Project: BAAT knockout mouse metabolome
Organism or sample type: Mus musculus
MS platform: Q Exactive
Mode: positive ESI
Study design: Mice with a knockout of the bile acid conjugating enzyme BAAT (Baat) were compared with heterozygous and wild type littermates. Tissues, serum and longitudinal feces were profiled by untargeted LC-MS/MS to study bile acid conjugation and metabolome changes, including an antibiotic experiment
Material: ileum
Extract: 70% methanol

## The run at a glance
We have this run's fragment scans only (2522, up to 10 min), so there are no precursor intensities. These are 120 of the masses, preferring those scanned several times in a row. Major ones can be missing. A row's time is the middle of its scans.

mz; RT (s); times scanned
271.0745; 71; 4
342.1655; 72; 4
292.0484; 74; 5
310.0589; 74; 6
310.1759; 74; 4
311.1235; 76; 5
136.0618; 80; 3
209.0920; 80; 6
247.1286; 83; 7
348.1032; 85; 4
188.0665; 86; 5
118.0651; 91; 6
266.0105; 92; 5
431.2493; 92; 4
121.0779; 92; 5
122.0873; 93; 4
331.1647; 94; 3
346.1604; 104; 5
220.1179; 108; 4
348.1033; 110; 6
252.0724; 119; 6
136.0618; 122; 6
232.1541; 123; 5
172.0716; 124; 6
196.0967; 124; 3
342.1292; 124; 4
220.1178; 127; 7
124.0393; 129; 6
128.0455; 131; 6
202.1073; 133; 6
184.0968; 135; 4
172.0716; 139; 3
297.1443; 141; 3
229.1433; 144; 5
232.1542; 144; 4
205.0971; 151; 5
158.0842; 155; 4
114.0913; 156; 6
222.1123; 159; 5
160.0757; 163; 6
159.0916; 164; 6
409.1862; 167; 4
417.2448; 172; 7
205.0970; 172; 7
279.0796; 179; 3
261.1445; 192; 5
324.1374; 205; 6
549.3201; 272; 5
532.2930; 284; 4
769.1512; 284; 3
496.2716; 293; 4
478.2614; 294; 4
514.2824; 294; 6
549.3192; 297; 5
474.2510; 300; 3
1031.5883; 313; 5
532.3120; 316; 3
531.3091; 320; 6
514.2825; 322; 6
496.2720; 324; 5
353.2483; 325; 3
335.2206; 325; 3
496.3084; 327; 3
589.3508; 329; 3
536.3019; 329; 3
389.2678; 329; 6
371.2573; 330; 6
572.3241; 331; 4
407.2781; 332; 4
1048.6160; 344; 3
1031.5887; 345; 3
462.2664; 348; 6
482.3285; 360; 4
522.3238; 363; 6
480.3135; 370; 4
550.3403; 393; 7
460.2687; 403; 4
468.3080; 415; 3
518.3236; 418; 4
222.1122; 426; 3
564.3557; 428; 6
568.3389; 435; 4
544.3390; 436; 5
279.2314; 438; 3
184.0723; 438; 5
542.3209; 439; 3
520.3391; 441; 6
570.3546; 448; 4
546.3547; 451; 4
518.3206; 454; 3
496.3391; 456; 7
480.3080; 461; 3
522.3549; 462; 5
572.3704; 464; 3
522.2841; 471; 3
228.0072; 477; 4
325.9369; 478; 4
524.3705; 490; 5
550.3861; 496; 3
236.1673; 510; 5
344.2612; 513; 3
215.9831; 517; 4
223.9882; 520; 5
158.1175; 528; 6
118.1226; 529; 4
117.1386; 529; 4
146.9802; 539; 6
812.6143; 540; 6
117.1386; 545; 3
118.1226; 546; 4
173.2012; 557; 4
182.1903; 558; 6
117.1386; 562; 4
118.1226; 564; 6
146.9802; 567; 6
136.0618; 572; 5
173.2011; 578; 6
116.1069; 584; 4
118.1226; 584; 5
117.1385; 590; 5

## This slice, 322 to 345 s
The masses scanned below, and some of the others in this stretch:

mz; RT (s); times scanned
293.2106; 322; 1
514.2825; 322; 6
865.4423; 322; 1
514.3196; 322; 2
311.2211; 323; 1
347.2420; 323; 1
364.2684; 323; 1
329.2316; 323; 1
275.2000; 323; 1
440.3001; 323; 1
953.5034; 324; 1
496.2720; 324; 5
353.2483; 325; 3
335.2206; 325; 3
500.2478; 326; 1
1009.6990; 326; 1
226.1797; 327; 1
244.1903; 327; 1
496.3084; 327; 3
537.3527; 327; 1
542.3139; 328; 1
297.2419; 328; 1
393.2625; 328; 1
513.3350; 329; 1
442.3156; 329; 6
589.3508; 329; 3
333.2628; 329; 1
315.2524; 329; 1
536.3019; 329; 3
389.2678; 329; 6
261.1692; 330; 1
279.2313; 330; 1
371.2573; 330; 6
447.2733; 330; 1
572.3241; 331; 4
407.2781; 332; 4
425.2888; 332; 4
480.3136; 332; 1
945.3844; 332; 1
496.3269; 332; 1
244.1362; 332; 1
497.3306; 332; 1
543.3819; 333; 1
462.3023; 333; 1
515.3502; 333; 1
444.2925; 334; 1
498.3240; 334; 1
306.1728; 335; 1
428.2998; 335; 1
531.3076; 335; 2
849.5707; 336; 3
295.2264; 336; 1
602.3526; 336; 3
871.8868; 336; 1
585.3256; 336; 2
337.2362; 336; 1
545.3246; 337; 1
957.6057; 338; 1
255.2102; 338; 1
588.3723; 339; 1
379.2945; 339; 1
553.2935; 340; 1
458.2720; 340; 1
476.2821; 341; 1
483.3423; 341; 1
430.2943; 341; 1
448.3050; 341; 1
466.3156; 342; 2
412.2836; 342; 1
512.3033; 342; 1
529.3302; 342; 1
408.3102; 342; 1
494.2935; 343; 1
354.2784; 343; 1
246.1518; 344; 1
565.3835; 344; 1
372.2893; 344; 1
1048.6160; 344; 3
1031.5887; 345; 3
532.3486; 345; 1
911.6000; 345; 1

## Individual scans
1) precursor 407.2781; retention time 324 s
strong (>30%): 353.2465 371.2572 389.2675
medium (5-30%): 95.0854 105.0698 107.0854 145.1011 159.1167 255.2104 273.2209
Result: Precursor loses H2O to 389.2675, 2 H2O to 371.2572, 3 H2O to 353.2465. Fragments with one fitting formula: 159.1167 C12H15+, 145.1011 C11H13+, 107.0854 C8H11+, 105.0698 C8H9+, 95.0854 C7H11+.

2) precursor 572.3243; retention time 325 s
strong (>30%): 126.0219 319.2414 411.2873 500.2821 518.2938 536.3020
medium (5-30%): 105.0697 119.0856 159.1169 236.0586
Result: Ion formula probably C29H50NO8S+. (p = 0.69). Likely class: Steroids and steroid derivatives.
Assigned peaks:
536.3020 C29H46NO6S+ (loss of 2 H2O)
518.2938 C29H44NO5S+ (loss of 3 H2O)
500.2821 C29H42NO4S+
236.0586 C8H14NO5S+
159.1169 C12H15+
126.0219 C2H8NO3S+
119.0856 C9H11+
105.0697 C8H9+

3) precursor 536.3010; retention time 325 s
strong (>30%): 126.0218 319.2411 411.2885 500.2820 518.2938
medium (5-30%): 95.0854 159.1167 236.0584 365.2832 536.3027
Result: Fragments with one fitting formula: 159.1167 C12H15+, 95.0854 C7H11+.

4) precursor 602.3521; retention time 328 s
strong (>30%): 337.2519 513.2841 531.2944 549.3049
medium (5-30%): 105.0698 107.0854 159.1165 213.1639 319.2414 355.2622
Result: [M+NH4]+ of C30H48O11; a weak lead is choloyl-24-O-(beta-glucuronate), CC(CCC(=O)OC1OC(C(=O)O)C(O)C(O)C1O)C1CCC2C3C(O)CC4CC(O)CCC4(C)C3CC(O)C12C or something close to it. (p = 0.52). Likely class: Steroids and steroid derivatives.
Assigned peaks:
549.3049 C30H45O9+ (loss of 2 H2O + NH3)
531.2944 C30H43O8+
513.2841 C30H41O7+
319.2414 C24H31+
213.1639 C16H21+
159.1165 C12H15+
107.0854 C8H11+
105.0698 C8H9+
Structure candidates for C30H48O11 [M+NH4]+, most likely first:
choloyl-24-O-(beta-glucuronate), CC(CCC(=O)OC1OC(C(=O)O)C(O)C(O)C1O)C1CCC2C3C(O)CC4CC(O)CCC4(C)C3CC(O)C12C 16%
Cholic acid glucuronide, CC(CCC(=O)O)C1CCC2C3C(O)CC4CC(OC5OC(C(=O)O)C(O)C(O)C5O)CCC4(C)C3CC(O)C12C 5%
something else 79%

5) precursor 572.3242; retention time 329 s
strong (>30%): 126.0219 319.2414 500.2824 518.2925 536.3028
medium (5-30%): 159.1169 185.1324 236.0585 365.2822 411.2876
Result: Ion formula probably C29H50NO8S+. (p = 0.69). Likely class: Steroids and steroid derivatives.
Assigned peaks:
536.3028 C29H46NO6S+ (loss of 2 H2O)
518.2925 C29H44NO5S+ (loss of 3 H2O)
500.2824 C29H42NO4S+
411.2876 C27H39O3+
236.0585 C8H14NO5S+
185.1324 C14H17+
159.1169 C12H15+
126.0219 C2H8NO3S+

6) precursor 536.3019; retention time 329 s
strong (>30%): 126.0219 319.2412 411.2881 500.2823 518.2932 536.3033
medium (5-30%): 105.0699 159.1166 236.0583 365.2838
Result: Ion formula probably C27H47NNaO6S+. This ion alone may not settle the call. (p = 0.66).
Assigned peaks:
536.3033 precursor
319.2412 C24H31+
236.0583 C8H14NO5S+
159.1166 C12H15+
126.0219 C2H8NO3S+
105.0699 C8H9+

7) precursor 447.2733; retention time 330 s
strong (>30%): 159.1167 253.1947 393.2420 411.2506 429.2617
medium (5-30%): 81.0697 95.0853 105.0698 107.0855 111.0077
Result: Composition C26H39O6+; not identified further. (p = 0.98). Likely class: Steroids and steroid derivatives.
Assigned peaks:
429.2617 C26H37O5+ (loss of H2O)
393.2420 C26H33O3+ (loss of 3 H2O)
253.1947 C19H25+
159.1167 C12H15+
111.0077 C5H3O3+
107.0855 C8H11+
105.0698 C8H9+
95.0853 C7H11+
81.0697 C6H9+

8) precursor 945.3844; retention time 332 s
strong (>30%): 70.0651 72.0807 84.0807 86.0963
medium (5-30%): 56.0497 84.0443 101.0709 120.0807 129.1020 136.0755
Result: Fragments with one fitting formula: 136.0755 C8H10NO+, 129.1020 C6H13N2O+, 120.0807 C8H10N+, 101.0709 C4H9N2O+, 86.0963 C5H12N+, 84.0807 C5H10N+, 84.0443 C4H6NO+, 72.0807 C4H10N+, 70.0651 C4H8N+, 56.0497 C3H6N+. Possible markers: 136.0755 (tyrosine immonium), 120.0807 (phenylalanine immonium), 86.0963 (leucine or isoleucine immonium).

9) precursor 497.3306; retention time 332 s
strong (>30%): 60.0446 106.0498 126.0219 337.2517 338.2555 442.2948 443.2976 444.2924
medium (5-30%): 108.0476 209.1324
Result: Ion formula probably C27H46NO7+. The selected precursor is its M+1 isotope peak. (p = 0.84)

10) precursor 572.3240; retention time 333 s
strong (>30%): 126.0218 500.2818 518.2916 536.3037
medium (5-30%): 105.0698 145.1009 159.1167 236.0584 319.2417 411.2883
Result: Ion formula probably C29H50NO8S+. (p = 0.69). Likely class: Steroids and steroid derivatives.
Assigned peaks:
536.3037 C29H46NO6S+ (loss of 2 H2O)
518.2916 C29H44NO5S+ (loss of 3 H2O)
500.2818 C29H42NO4S+
411.2883 C27H39O3+
236.0584 C8H14NO5S+
159.1167 C12H15+
145.1009 C11H13+
126.0218 C2H8NO3S+
105.0698 C8H9+

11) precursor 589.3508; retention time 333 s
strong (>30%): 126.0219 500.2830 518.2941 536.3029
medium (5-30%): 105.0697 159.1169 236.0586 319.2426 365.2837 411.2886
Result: Likely formula C29H49NO8S ([M+NH4]+, ion C29H53N2O8S+). (p = 0.95). Likely class: Steroids and steroid derivatives.
Assigned peaks:
536.3029 C29H46NO6S+ (loss of 2 H2O + NH3)
518.2941 C29H44NO5S+
500.2830 C29H42NO4S+
319.2426 C24H31+
236.0586 C8H14NO5S+
159.1169 C12H15+
126.0219 C2H8NO3S+
105.0697 C8H9+

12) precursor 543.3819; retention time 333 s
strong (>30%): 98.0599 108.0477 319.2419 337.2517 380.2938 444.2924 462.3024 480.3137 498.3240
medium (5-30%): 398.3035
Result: Likely formula C29H51NO5S ([M+NH4]+, ion C29H55N2O5S+). (p = 0.71). Likely class: Steroids and steroid derivatives.
Assigned peaks:
498.3240 C27H48NO5S+ (loss of C2H7N)
480.3137 C27H46NO4S+
462.3024 C27H44NO3S+
444.2924 C27H42NO2S+
380.2938 C26H38NO+
337.2517 C16H37N2O3S+
319.2419 C16H35N2O2S+
108.0477 C3H10NOS+
98.0599 C5H8NO+

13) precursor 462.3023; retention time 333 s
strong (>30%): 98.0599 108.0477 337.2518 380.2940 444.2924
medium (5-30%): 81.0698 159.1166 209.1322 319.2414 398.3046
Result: Ion formula probably C27H44NO3S+. (p = 0.69). Likely class: Steroids and steroid derivatives.
Assigned peaks:
444.2924 C27H42NO2S+ (loss of H2O)
398.3046 C26H40NO2+ (loss of CH4OS)
380.2940 C26H38NO+
337.2518 C24H33O+
319.2414 C24H31+
209.1322 C16H17+
159.1166 C12H15+
108.0477 C3H10NOS+
98.0599 C5H8NO+
81.0698 C6H9+

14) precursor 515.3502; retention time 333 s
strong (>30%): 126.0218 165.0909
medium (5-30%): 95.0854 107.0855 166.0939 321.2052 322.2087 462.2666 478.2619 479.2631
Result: Tentatively CC(CCC(=O)NCCS(C)=O)C1CCC2C3C(O)CC4CC(O)CCC4(C)C3CC(O)C12C (C27H47NO5S, [M+NH4]+). (p = 0.68). Likely class: Steroids and steroid derivatives. A better scan would help confirm this.
Assigned peaks:
321.2052 C19H29O4+
165.0909 C10H13O2+
126.0218 C2H8NO3S+
107.0855 C8H11+
95.0854 C7H11+
Structure candidates for C27H47NO5S [M+NH4]+, most likely first:
CC(CCC(=O)NCCS(C)=O)C1CCC2C3C(O)CC4CC(O)CCC4(C)C3CC(O)C12C 68%
something else 32%

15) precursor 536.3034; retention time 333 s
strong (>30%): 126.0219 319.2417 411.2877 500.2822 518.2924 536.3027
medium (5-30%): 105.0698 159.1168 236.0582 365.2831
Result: Appears at about the same time as scan 11, and together they fit one molecule, C29H49NO8S, as [M+NH4]+ there and [M+H-2H2O]+ here. The ion is then C29H46NO6S+.
Assigned peaks:
536.3027 precursor
518.2924 C29H44NO5S+ (loss of H2O)
500.2822 C29H42NO4S+ (loss of 2 H2O)
411.2877 C27H39O3+
365.2831 C26H37O+
319.2417 C24H31+
236.0582 C8H14NO5S+
159.1168 C12H15+
126.0219 C2H8NO3S+
105.0698 C8H9+

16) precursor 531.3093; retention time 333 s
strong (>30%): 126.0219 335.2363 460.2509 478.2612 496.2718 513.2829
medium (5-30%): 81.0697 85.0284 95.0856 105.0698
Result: Likely formula C26H43NO7S ([M+NH4]+, ion C26H47N2O7S+). (p = 0.94). Likely class: Steroids and steroid derivatives.
Assigned peaks:
496.2718 C26H42NO6S+ (loss of H2O + NH3)
478.2612 C26H40NO5S+ (loss of 2 H2O + NH3)
460.2509 C26H38NO4S+
126.0219 C2H8NO3S+
105.0698 C8H9+
95.0856 C7H11+
85.0284 C4H5O2+
81.0697 C6H9+
Structure candidates for C26H43NO7S [M+NH4]+, most likely first:
7-oxo-taurodeoxycholate, CC(CCC(=O)NCCS(=O)(=O)O)C1CCC2C3C(=O)CC4CC(O)CCC4(C)C3CC(O)C12C 17%
CC(CCC(=O)NCCS(=O)(=O)O)C1CCC2C3C(=O)C(O)C4CC(O)CCC4(C)C3CCC12C (in silico) 9%
something else 74%

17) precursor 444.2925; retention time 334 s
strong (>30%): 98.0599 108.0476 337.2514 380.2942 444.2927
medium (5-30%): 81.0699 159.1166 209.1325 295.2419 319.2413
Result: Precursor ion composition C27H42NO2S+; no structure assigned.
Assigned peaks:
444.2927 precursor
380.2942 C26H38NO+ (loss of CH4OS)
337.2514 C24H33O+
319.2413 C24H31+
295.2419 C22H31+
209.1325 C16H17+
159.1166 C12H15+
108.0476 C3H10NOS+
98.0599 C5H8NO+
81.0699 C6H9+

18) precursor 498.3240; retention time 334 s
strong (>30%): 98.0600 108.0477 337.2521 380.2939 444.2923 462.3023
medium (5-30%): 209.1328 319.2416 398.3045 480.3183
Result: Comes out with scan 14, and the two masses fit one molecule, C27H47NO5S, as [M+NH4]+ there and [M+H]+ here. Tentatively CC(CCC(=O)NCCS(C)=O)C1CCC2C3C(O)CC4CC(O)CCC4(C)C3CC(O)C12C (C27H47NO5S, [M+H]+). (p = 0.59). Likely class: Steroids and steroid derivatives.
Assigned peaks:
462.3023 C27H44NO3S+ (loss of 2 H2O)
444.2923 C27H42NO2S+ (loss of 3 H2O)
398.3045 C26H40NO2+
380.2939 C26H38NO+
337.2521 C24H33O+
319.2416 C24H31+
209.1328 C16H17+
108.0477 C3H10NOS+
98.0600 C5H8NO+
Structure candidates for C27H47NO5S [M+H]+, most likely first:
CC(CCC(=O)NCCS(C)=O)C1CCC2C3C(O)CC4CC(O)CCC4(C)C3CC(O)C12C 59%
something else 41%

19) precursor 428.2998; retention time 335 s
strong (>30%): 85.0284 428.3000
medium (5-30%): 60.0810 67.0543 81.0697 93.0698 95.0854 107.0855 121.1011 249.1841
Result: [M+H]+ of CAR 16:2;O2, C23H41NO6 (rule-based lipid annotation). The places of the oxygens and of any double bond are not determined.
Assigned peaks:
428.3000 precursor
249.1841 C16H25O2+
121.1011 C9H13+
107.0855 C8H11+
95.0854 C7H11+
93.0698 C7H9+
85.0284 C4H5O2+
81.0697 C6H9+
67.0543 C5H7+
60.0810 C3H10N+

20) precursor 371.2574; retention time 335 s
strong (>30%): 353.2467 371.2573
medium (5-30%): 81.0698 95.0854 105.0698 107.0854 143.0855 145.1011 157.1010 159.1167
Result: Composition C24H35O3+; not identified further. (p = 1.00).
Assigned peaks:
371.2573 precursor
353.2467 C24H33O2+ (loss of H2O)
159.1167 C12H15+
157.1010 C12H13+
145.1011 C11H13+
143.0855 C11H11+
107.0854 C8H11+
105.0698 C8H9+
95.0854 C7H11+
81.0698 C6H9+

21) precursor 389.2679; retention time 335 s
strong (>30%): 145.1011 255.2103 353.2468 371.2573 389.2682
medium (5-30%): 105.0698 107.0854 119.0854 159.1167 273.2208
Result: Composition C24H37O4+; not identified further. (p = 0.98).
Assigned peaks:
389.2682 precursor
371.2573 C24H35O3+ (loss of H2O)
353.2468 C24H33O2+ (loss of 2 H2O)
273.2208 C19H29O+
255.2103 C19H27+
159.1167 C12H15+
145.1011 C11H13+
119.0854 C9H11+
107.0854 C8H11+
105.0698 C8H9+

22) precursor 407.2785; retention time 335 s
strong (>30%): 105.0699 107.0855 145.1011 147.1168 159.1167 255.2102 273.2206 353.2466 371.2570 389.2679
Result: Composition C24H39O5+; not identified further. (p = 1.00). Likely class: Steroids and steroid derivatives.
Assigned peaks:
389.2679 C24H37O4+ (loss of H2O)
371.2570 C24H35O3+ (loss of 2 H2O)
353.2466 C24H33O2+ (loss of 3 H2O)
273.2206 C19H29O+
255.2102 C19H27+
159.1167 C12H15+
147.1168 C11H15+
145.1011 C11H13+
107.0855 C8H11+
105.0699 C8H9+

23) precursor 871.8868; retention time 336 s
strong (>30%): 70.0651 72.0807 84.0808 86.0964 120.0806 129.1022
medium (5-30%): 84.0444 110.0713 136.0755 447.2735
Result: Fragments with one fitting formula: 136.0755 C8H10NO+, 129.1022 C6H13N2O+, 120.0806 C8H10N+, 110.0713 C5H8N3+, 86.0964 C5H12N+, 84.0808 C5H10N+, 84.0444 C4H6NO+, 72.0807 C4H10N+, 70.0651 C4H8N+. Possible markers: 136.0755 (tyrosine immonium), 120.0806 (phenylalanine immonium), 110.0713 (histidine immonium).

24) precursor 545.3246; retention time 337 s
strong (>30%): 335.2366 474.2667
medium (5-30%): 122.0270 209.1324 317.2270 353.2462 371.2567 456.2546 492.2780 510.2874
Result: Level 3: related to the [M+NH4]+ ion of Cys-CA, CC(CCC(=O)NC(CS)C(=O)O)C1CCC2C3C(O)CC4CC(O)CCC4(C)C3CC(O)C12C, with +O (+15.9949 Da). Formula C27H45NO7S, [M+NH4]+. The scaffold is a hypothesis.
Assigned peaks:
510.2874 C27H44NO6S+ (loss of H2O + NH3)
492.2780 C27H42NO5S+ (loss of 2 H2O + NH3)
474.2667 C27H40NO4S+
122.0270 C3H8NO2S+

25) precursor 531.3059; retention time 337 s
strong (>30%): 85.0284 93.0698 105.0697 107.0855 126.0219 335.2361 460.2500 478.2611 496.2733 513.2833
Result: Fragments with one fitting formula: 107.0855 C8H11+, 105.0697 C8H9+, 93.0698 C7H9+, 85.0284 C4H5O2+.

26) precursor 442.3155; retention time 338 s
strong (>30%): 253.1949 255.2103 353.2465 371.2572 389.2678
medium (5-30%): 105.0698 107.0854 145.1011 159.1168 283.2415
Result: Likely formula C24H40O6 ([M+NH4]+, ion C24H44NO6+). (p = 0.96).
Assigned peaks:
389.2678 C24H37O4+ (loss of 2 H2O + NH3)
371.2572 C24H35O3+
353.2465 C24H33O2+
283.2415 C21H31+
159.1168 C12H15+
145.1011 C11H13+
107.0854 C8H11+
105.0698 C8H9+
Structure candidates for C24H40O6 [M+NH4]+, most likely first:
1b,3a,7b-Trihydroxy-5b-cholanoic acid, CC12CCC3C(C(O)CC4CC(O)CC(O)C43C)C1CCC2C(O)CCCC(=O)O 5%
CC(CC(O)C(=O)O)C1CC(O)C2C3C(O)CC4CC(O)CCC4(C)C3CCC12C 4%
CC(C(O)CC(=O)O)C1CCC2C3C(O)CC4CC(O)CCC4(C)C3CC(O)C12C 3%
something else 88%

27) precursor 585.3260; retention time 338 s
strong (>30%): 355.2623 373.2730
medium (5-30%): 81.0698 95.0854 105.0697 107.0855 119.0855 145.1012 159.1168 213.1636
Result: Comes out with scan 4, and the two masses fit one molecule, C30H48O11, as [M+NH4]+ there and [M+H]+ here. Without that clue: Likely Cholic acid glucuronide, CC(CCC(=O)O)C1CCC2C3C(O)CC4CC(OC5OC(C(=O)O)C(O)C(O)C5O)CCC4(C)C3CC(O)C12C or a close isomer (C30H48O11, [M+H]+). (p = 0.87). Likely class: Steroids and steroid derivatives.
Assigned peaks:
373.2730 C24H37O3+
355.2623 C24H35O2+
213.1636 C16H21+
159.1168 C12H15+
145.1012 C11H13+
119.0855 C9H11+
107.0855 C8H11+
105.0697 C8H9+
95.0854 C7H11+
81.0698 C6H9+

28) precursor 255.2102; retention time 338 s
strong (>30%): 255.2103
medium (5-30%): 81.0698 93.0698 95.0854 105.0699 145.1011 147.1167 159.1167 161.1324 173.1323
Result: Composition C19H27+; not identified further. (p = 0.96).
Assigned peaks:
255.2103 precursor
173.1323 C13H17+ (loss of C6H10)
161.1324 C12H17+ (loss of C7H10)
159.1167 C12H15+ (loss of C7H12)
147.1167 C11H15+
145.1011 C11H13+
105.0699 C8H9+
95.0854 C7H11+
93.0698 C7H9+
81.0698 C6H9+

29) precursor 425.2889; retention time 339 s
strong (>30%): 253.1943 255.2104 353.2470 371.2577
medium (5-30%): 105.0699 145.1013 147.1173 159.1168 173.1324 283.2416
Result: Comes out with scan 26, and the two masses fit one molecule, C24H40O6, as [M+NH4]+ there and [M+H]+ here. The ion is then C24H41O6+.
Assigned peaks:
371.2577 C24H35O3+ (loss of 3 H2O)
353.2470 C24H33O2+
173.1324 C13H17+
159.1168 C12H15+
147.1173 C11H15+
145.1013 C11H13+
105.0699 C8H9+

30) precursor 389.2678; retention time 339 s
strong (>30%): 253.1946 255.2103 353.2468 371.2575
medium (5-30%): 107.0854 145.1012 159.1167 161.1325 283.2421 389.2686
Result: Comes out with scan 26, and the two masses fit one molecule, C24H40O6, as [M+NH4]+ there and [M+H-2H2O]+ here. So this ion is probably C24H37O4+.
Assigned peaks:
389.2686 precursor
371.2575 C24H35O3+ (loss of H2O)
353.2468 C24H33O2+ (loss of 2 H2O)
283.2421 C21H31+
255.2103 C19H27+
253.1946 C19H25+
161.1325 C12H17+
159.1167 C12H15+
145.1012 C11H13+
107.0854 C8H11+

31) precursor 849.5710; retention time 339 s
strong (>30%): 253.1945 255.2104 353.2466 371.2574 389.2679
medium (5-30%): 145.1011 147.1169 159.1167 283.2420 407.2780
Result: Composition C48H81O12+; not identified further. (p = 0.96).
Assigned peaks:
407.2780 C24H39O5+
389.2679 C24H37O4+
371.2574 C24H35O3+
353.2466 C24H33O2+
283.2420 C21H31+
255.2104 C19H27+
253.1945 C19H25+
159.1167 C12H15+
147.1169 C11H15+
145.1011 C11H13+

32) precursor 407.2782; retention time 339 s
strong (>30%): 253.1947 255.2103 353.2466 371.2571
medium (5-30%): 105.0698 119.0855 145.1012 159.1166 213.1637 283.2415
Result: Elutes with scan 26, and the two masses fit one molecule, C24H40O6, as [M+NH4]+ there and [M+H-H2O]+ here. So this ion is probably C24H39O5+.
Assigned peaks:
371.2571 C24H35O3+ (loss of 2 H2O)
353.2466 C24H33O2+ (loss of 3 H2O)
213.1637 C16H21+
159.1166 C12H15+
145.1012 C11H13+
119.0855 C9H11+
105.0698 C8H9+

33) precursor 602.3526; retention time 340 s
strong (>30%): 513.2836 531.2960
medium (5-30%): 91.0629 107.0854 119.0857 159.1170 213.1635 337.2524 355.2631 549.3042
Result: Appears at about the same time as scan 27, and together they fit one molecule, C30H48O11, as [M+H]+ there and [M+NH4]+ here. That would make the ion C30H52NO11+.
Assigned peaks:
549.3042 C30H45O9+ (loss of 2 H2O + NH3)
531.2960 C30H43O8+
513.2836 C30H41O7+
213.1635 C16H21+
159.1170 C12H15+
119.0857 C9H11+
107.0854 C8H11+

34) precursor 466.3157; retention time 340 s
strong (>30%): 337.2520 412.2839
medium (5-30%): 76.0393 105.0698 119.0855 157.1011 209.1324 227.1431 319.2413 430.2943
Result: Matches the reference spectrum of glycocholic acid. Formula C26H43NO6, ion [M+H]+, structure CC(CCC(=O)NCC(=O)O)C1CCC2C3C(O)CC4CC(O)CCC4(C)C3CC(O)C12C. Class: Lipids and lipid-like molecules / Steroids and steroid derivatives.
Assigned peaks:
430.2943 C26H40NO4+ (loss of 2 H2O)
412.2839 C26H38NO3+ (loss of 3 H2O)
337.2520 C24H33O+
319.2413 C24H31+
227.1431 C16H19O+
209.1324 C16H17+
157.1011 C12H13+
119.0855 C9H11+
105.0698 C8H9+
76.0393 C2H6NO2+

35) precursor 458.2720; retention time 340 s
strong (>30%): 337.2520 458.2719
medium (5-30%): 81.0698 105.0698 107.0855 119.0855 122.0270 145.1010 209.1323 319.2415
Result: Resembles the [M+H-2H2O]+ spectrum of Cys-UDCA (CC(CCC(=O)NC(CS)C(=O)O)C1CCC2C3C(O)CC4CC(O)CCC4(C)C3CCC12C, m/z 460.2880); the precursor differs by -H2. Ion formula C27H40NO3S+. The link is tentative.
Assigned peaks:
458.2719 precursor
337.2520 C24H33O+
319.2415 C24H31+
209.1323 C16H17+
145.1010 C11H13+
122.0270 C3H8NO2S+
119.0855 C9H11+
107.0855 C8H11+
105.0698 C8H9+

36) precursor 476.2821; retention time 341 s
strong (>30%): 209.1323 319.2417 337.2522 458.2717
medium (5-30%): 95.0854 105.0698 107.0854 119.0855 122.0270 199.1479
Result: Composition C27H42NO4S+; not identified further. Possibly formed in the source. (p = 0.98).
Assigned peaks:
458.2717 C27H40NO3S+ (loss of H2O)
337.2522 C24H33O+
319.2417 C24H31+
209.1323 C16H17+
199.1479 C15H19+
122.0270 C3H8NO2S+
119.0855 C9H11+
107.0854 C8H11+
105.0698 C8H9+
95.0854 C7H11+

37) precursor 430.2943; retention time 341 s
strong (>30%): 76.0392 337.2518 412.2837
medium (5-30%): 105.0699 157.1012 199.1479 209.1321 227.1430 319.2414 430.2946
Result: Appears at about the same time as scan 34, and together they fit one molecule, C26H43NO6, as [M+H]+ there and [M+H-2H2O]+ here. That would make the ion C26H40NO4+.
Assigned peaks:
430.2946 precursor
412.2837 C26H38NO3+ (loss of H2O)
337.2518 C24H33O+ (loss of C2H7NO3)
319.2414 C24H31+
227.1430 C16H19O+
209.1321 C16H17+
199.1479 C15H19+
157.1012 C12H13+
105.0699 C8H9+
76.0392 C2H6NO2+

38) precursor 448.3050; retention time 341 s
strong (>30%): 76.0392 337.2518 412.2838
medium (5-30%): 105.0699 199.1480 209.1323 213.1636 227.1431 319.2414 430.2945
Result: Comes out with scan 34, and together they fit one molecule, C26H43NO6, as [M+H]+ there and [M+H-H2O]+ here. So this ion is probably C26H42NO5+.
Assigned peaks:
430.2945 C26H40NO4+ (loss of H2O)
412.2838 C26H38NO3+ (loss of 2 H2O)
337.2518 C24H33O+
319.2414 C24H31+
227.1431 C16H19O+
213.1636 C16H21+
209.1323 C16H17+
199.1480 C15H19+
105.0699 C8H9+
76.0392 C2H6NO2+

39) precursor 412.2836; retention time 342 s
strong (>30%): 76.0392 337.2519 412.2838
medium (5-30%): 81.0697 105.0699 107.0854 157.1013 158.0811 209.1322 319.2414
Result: Composition C26H38NO3+; not identified further. (p = 0.99). Likely class: Steroids and steroid derivatives. Possibly formed in the source.
Assigned peaks:
412.2838 precursor
337.2519 C24H33O+ (loss of C2H5NO2)
319.2414 C24H31+ (loss of C2H7NO3)
209.1322 C16H17+
158.0811 C7H12NO3+
157.1013 C12H13+
107.0854 C8H11+
105.0699 C8H9+
81.0697 C6H9+
76.0392 C2H6NO2+

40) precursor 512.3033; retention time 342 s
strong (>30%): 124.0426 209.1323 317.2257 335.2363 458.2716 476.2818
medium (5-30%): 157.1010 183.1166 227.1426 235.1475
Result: Composition C27H46NO6S+; not identified further. (p = 0.95). Likely class: Steroids and steroid derivatives.
Assigned peaks:
476.2818 C27H42NO4S+ (loss of 2 H2O)
458.2716 C27H40NO3S+ (loss of 3 H2O)
335.2363 C24H31O+
317.2257 C24H29+
235.1475 C18H19+
227.1426 C16H19O+
209.1323 C16H17+
183.1166 C14H15+
157.1010 C12H13+
124.0426 C3H10NO2S+

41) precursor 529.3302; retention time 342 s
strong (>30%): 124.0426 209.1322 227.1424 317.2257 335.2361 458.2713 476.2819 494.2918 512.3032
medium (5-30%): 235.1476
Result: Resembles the [M+NH4]+ spectrum of a known compound (CC(CCC(=O)NCCS(=O)(=O)O)C1CCC2C3C(O)CC4CC(=O)CCC4(C)C3CC(O)C12C, m/z 531.3098); the precursor differs by +CH2 -O. Formula C27H45NO6S, [M+NH4]+. The link is tentative.
Assigned peaks:
227.1424 C16H19O+
124.0426 C3H10NO2S+

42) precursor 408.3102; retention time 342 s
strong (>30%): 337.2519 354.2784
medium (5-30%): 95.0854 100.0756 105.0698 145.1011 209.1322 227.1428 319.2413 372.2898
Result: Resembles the [M+H]+ spectrum of glycocholic acid (CC(CCC(=O)NCC(=O)O)C1CCC2C3C(O)CC4CC(O)CCC4(C)C3CC(O)C12C, m/z 466.3163); the precursor differs by -C2H2O2. Formula C24H41NO4, [M+H]+. The formula is firmer than the structure.
Assigned peaks:
372.2898 C24H38NO2+ (loss of 2 H2O)
354.2784 C24H36NO+ (loss of 3 H2O)
337.2519 C24H33O+
319.2413 C24H31+
209.1322 C16H17+
145.1011 C11H13+
105.0698 C8H9+
100.0756 C5H10NO+
95.0854 C7H11+

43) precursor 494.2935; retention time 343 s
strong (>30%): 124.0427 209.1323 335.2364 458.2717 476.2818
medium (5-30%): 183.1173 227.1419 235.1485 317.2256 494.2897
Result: Comes out with scan 41, and the two masses fit one molecule, C27H45NO6S, as [M+NH4]+ there and [M+H-H2O]+ here. So this ion is probably C27H44NO5S+.
Assigned peaks:
494.2897 precursor
476.2818 C27H42NO4S+ (loss of H2O)
458.2717 C27H40NO3S+ (loss of 2 H2O)
335.2364 C24H31O+
317.2256 C24H29+
235.1485 C18H19+
227.1419 C16H19O+
209.1323 C16H17+
183.1173 C14H15+
124.0427 C3H10NO2S+

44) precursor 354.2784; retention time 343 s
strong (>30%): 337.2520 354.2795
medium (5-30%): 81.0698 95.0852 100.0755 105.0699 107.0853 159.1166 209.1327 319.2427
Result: Composition C24H36NO+; not identified further. (p = 0.92).
Assigned peaks:
354.2795 precursor
337.2520 C24H33O+ (loss of NH3)
319.2427 C24H31+ (loss of H2O + NH3)
209.1327 C16H17+
159.1166 C12H15+
107.0853 C8H11+
105.0699 C8H9+
100.0755 C5H10NO+
95.0852 C7H11+
81.0698 C6H9+

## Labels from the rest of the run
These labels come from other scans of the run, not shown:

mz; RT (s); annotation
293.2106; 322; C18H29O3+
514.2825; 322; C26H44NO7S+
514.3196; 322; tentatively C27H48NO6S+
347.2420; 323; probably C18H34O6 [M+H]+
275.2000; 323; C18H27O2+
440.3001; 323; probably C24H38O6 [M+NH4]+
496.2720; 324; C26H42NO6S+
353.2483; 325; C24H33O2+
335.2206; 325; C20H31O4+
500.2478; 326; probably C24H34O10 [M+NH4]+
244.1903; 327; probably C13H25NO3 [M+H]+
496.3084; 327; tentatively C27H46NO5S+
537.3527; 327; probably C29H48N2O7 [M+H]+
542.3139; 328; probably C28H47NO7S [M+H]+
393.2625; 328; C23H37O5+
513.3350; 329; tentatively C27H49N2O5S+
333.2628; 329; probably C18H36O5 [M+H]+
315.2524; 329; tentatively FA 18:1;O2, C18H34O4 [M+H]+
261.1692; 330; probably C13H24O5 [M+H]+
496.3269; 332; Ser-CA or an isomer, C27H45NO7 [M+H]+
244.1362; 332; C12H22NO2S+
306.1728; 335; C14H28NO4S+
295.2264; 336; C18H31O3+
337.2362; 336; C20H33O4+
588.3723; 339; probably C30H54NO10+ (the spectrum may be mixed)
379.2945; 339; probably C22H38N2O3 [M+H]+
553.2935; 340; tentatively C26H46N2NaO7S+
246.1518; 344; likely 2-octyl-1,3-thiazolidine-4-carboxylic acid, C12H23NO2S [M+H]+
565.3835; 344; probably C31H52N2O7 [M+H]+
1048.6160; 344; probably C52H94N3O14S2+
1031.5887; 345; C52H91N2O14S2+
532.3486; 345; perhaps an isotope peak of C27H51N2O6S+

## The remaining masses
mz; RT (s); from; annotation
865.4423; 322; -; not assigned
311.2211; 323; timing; probably [M+H-2H2O]+ of the molecule that gives 347.2420 (C18H34O6)
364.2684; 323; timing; probably [M+NH4]+ of the molecule that gives 347.2420 (C18H34O6)
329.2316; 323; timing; probably [M+H-H2O]+ of the molecule that gives 347.2420 (C18H34O6)
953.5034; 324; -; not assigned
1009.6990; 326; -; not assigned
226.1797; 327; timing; probably [M+H-H2O]+ of the molecule that gives 244.1903 (C13H25NO3)
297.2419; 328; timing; probably [M+H-H2O]+ of the molecule that gives 315.2524 (tentatively FA 18:1;O2)
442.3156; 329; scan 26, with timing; probably [M+NH4]+ of the molecule that gives 425.2888 (C24H40O6)
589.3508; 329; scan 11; probably C29H49NO8S [M+NH4]+
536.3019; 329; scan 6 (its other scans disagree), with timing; tentatively C27H47NNaO6S+, though it may just be [M+H-2H2O]+ of the molecule that gives 589.3508 (C29H49NO8S)
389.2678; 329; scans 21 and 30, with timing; probably [M+H-2H2O]+ of the molecule that gives 425.2888 (C24H40O6)
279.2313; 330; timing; probably [M+H-2H2O]+ of the molecule that gives 315.2524 (tentatively FA 18:1;O2)
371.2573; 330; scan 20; C24H35O3+
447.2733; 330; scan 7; C26H39O6+
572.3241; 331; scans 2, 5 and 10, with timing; probably [M+H]+ of the molecule that gives 589.3508 (C29H49NO8S)
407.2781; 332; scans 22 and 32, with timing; probably [M+H-H2O]+ of the molecule that gives 425.2888 (C24H40O6)
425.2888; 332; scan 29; probably C24H40O6 [M+H]+
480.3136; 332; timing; probably [M+H-H2O]+ of the molecule that gives 498.3240 (C27H47NO5S)
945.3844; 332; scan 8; not assigned
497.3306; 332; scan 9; perhaps an isotope peak of C27H46NO7+
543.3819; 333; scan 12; probably C29H51NO5S [M+NH4]+
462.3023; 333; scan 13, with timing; probably [M+H-2H2O]+ of the molecule that gives 498.3240 (C27H47NO5S)
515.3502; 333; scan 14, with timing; probably [M+NH4]+ of the molecule that gives 498.3240 (C27H47NO5S)
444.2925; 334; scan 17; C27H42NO2S+
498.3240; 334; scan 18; tentatively CC(CCC(=O)NCCS(C)=O)C1CCC2C3C(O)CC4CC(O)CCC4(C)C3CC(O)C12C, C27H47NO5S [M+H]+
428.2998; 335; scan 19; CAR 16:2;O2, C23H41NO6 [M+H]+
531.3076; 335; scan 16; probably C26H43NO7S [M+NH4]+
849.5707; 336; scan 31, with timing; probably [2M+H]+ of the molecule that gives 425.2888 (C24H40O6)
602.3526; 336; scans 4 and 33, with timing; tentatively choloyl-24-O-(beta-glucuronate) or an isomer, C30H48O11 [M+NH4]+, though it may just be [M+NH4]+ of the molecule that gives 585.3256 (likely Cholic acid glucuronide or an isomer)
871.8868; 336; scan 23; not assigned
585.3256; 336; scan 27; likely Cholic acid glucuronide or an isomer, C30H48O11 [M+H]+
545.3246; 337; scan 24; probably C27H45NO7S [M+NH4]+
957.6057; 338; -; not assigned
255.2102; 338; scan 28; C19H27+
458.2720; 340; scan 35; C27H40NO3S+
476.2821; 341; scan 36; C27H42NO4S+
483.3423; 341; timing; probably [M+NH4]+ of the molecule that gives 466.3156 (putatively glycocholic acid)
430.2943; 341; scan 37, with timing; probably [M+H-2H2O]+ of the molecule that gives 466.3156 (putatively glycocholic acid)
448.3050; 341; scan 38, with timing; probably [M+H-H2O]+ of the molecule that gives 466.3156 (putatively glycocholic acid)
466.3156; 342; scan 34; putatively glycocholic acid, C26H43NO6 [M+H]+
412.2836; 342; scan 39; C26H38NO3+
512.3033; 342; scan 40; C27H46NO6S+
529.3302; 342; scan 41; probably C27H45NO6S [M+NH4]+
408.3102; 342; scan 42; probably C24H41NO4 [M+H]+
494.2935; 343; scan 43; tentatively C27H44NO5S+
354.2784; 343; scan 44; C24H36NO+
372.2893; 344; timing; probably [M+H-2H2O]+ of the molecule that gives 408.3102 (C24H41NO4)
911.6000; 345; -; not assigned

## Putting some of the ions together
- At 323 s, 4 masses probably come from one molecule, C18H34O6: 347.2420 [M+H]+, 364.2684 [M+NH4]+, 329.2316 [M+H-H2O]+ and 311.2211 [M+H-2H2O]+.
- At 327 s, 2 masses probably come from one molecule, C13H25NO3: 244.1903 [M+H]+ and 226.1797 [M+H-H2O]+.
- At 329 s, 2 masses probably come from one molecule, C29H49NO8S: 589.3508 [M+NH4]+ and 572.3241 [M+H]+.
- At 329 s, 3 masses probably come from one molecule, tentatively FA 18:1;O2 (C18H34O4): 315.2524 [M+H]+, 297.2419 [M+H-H2O]+ and 279.2313 [M+H-2H2O]+.
- At 332 s, 5 masses probably come from one molecule, C24H40O6: 425.2888 [M+H]+, 442.3156 [M+NH4]+, 407.2781 [M+H-H2O]+, 389.2678 [M+H-2H2O]+ and 849.5707 [2M+H]+.
- At 334 s, 4 masses probably come from one molecule, tentatively CC(CCC(=O)NCCS(C)=O)C1CCC2C3C(O)CC4CC(O)CCC4(C)C3CC(O)C12C (C27H47NO5S): 498.3240 [M+H]+, 515.3502 [M+NH4]+, 480.3136 [M+H-H2O]+ and 462.3023 [M+H-2H2O]+.
- At 342 s, 4 masses probably come from one molecule, putatively glycocholic acid (C26H43NO6): 466.3156 [M+H]+, 483.3423 [M+NH4]+, 448.3050 [M+H-H2O]+ and 430.2943 [M+H-2H2O]+.
- At 342 s, 2 masses probably come from one molecule, C24H41NO4: 408.3102 [M+H]+ and 372.2893 [M+H-2H2O]+.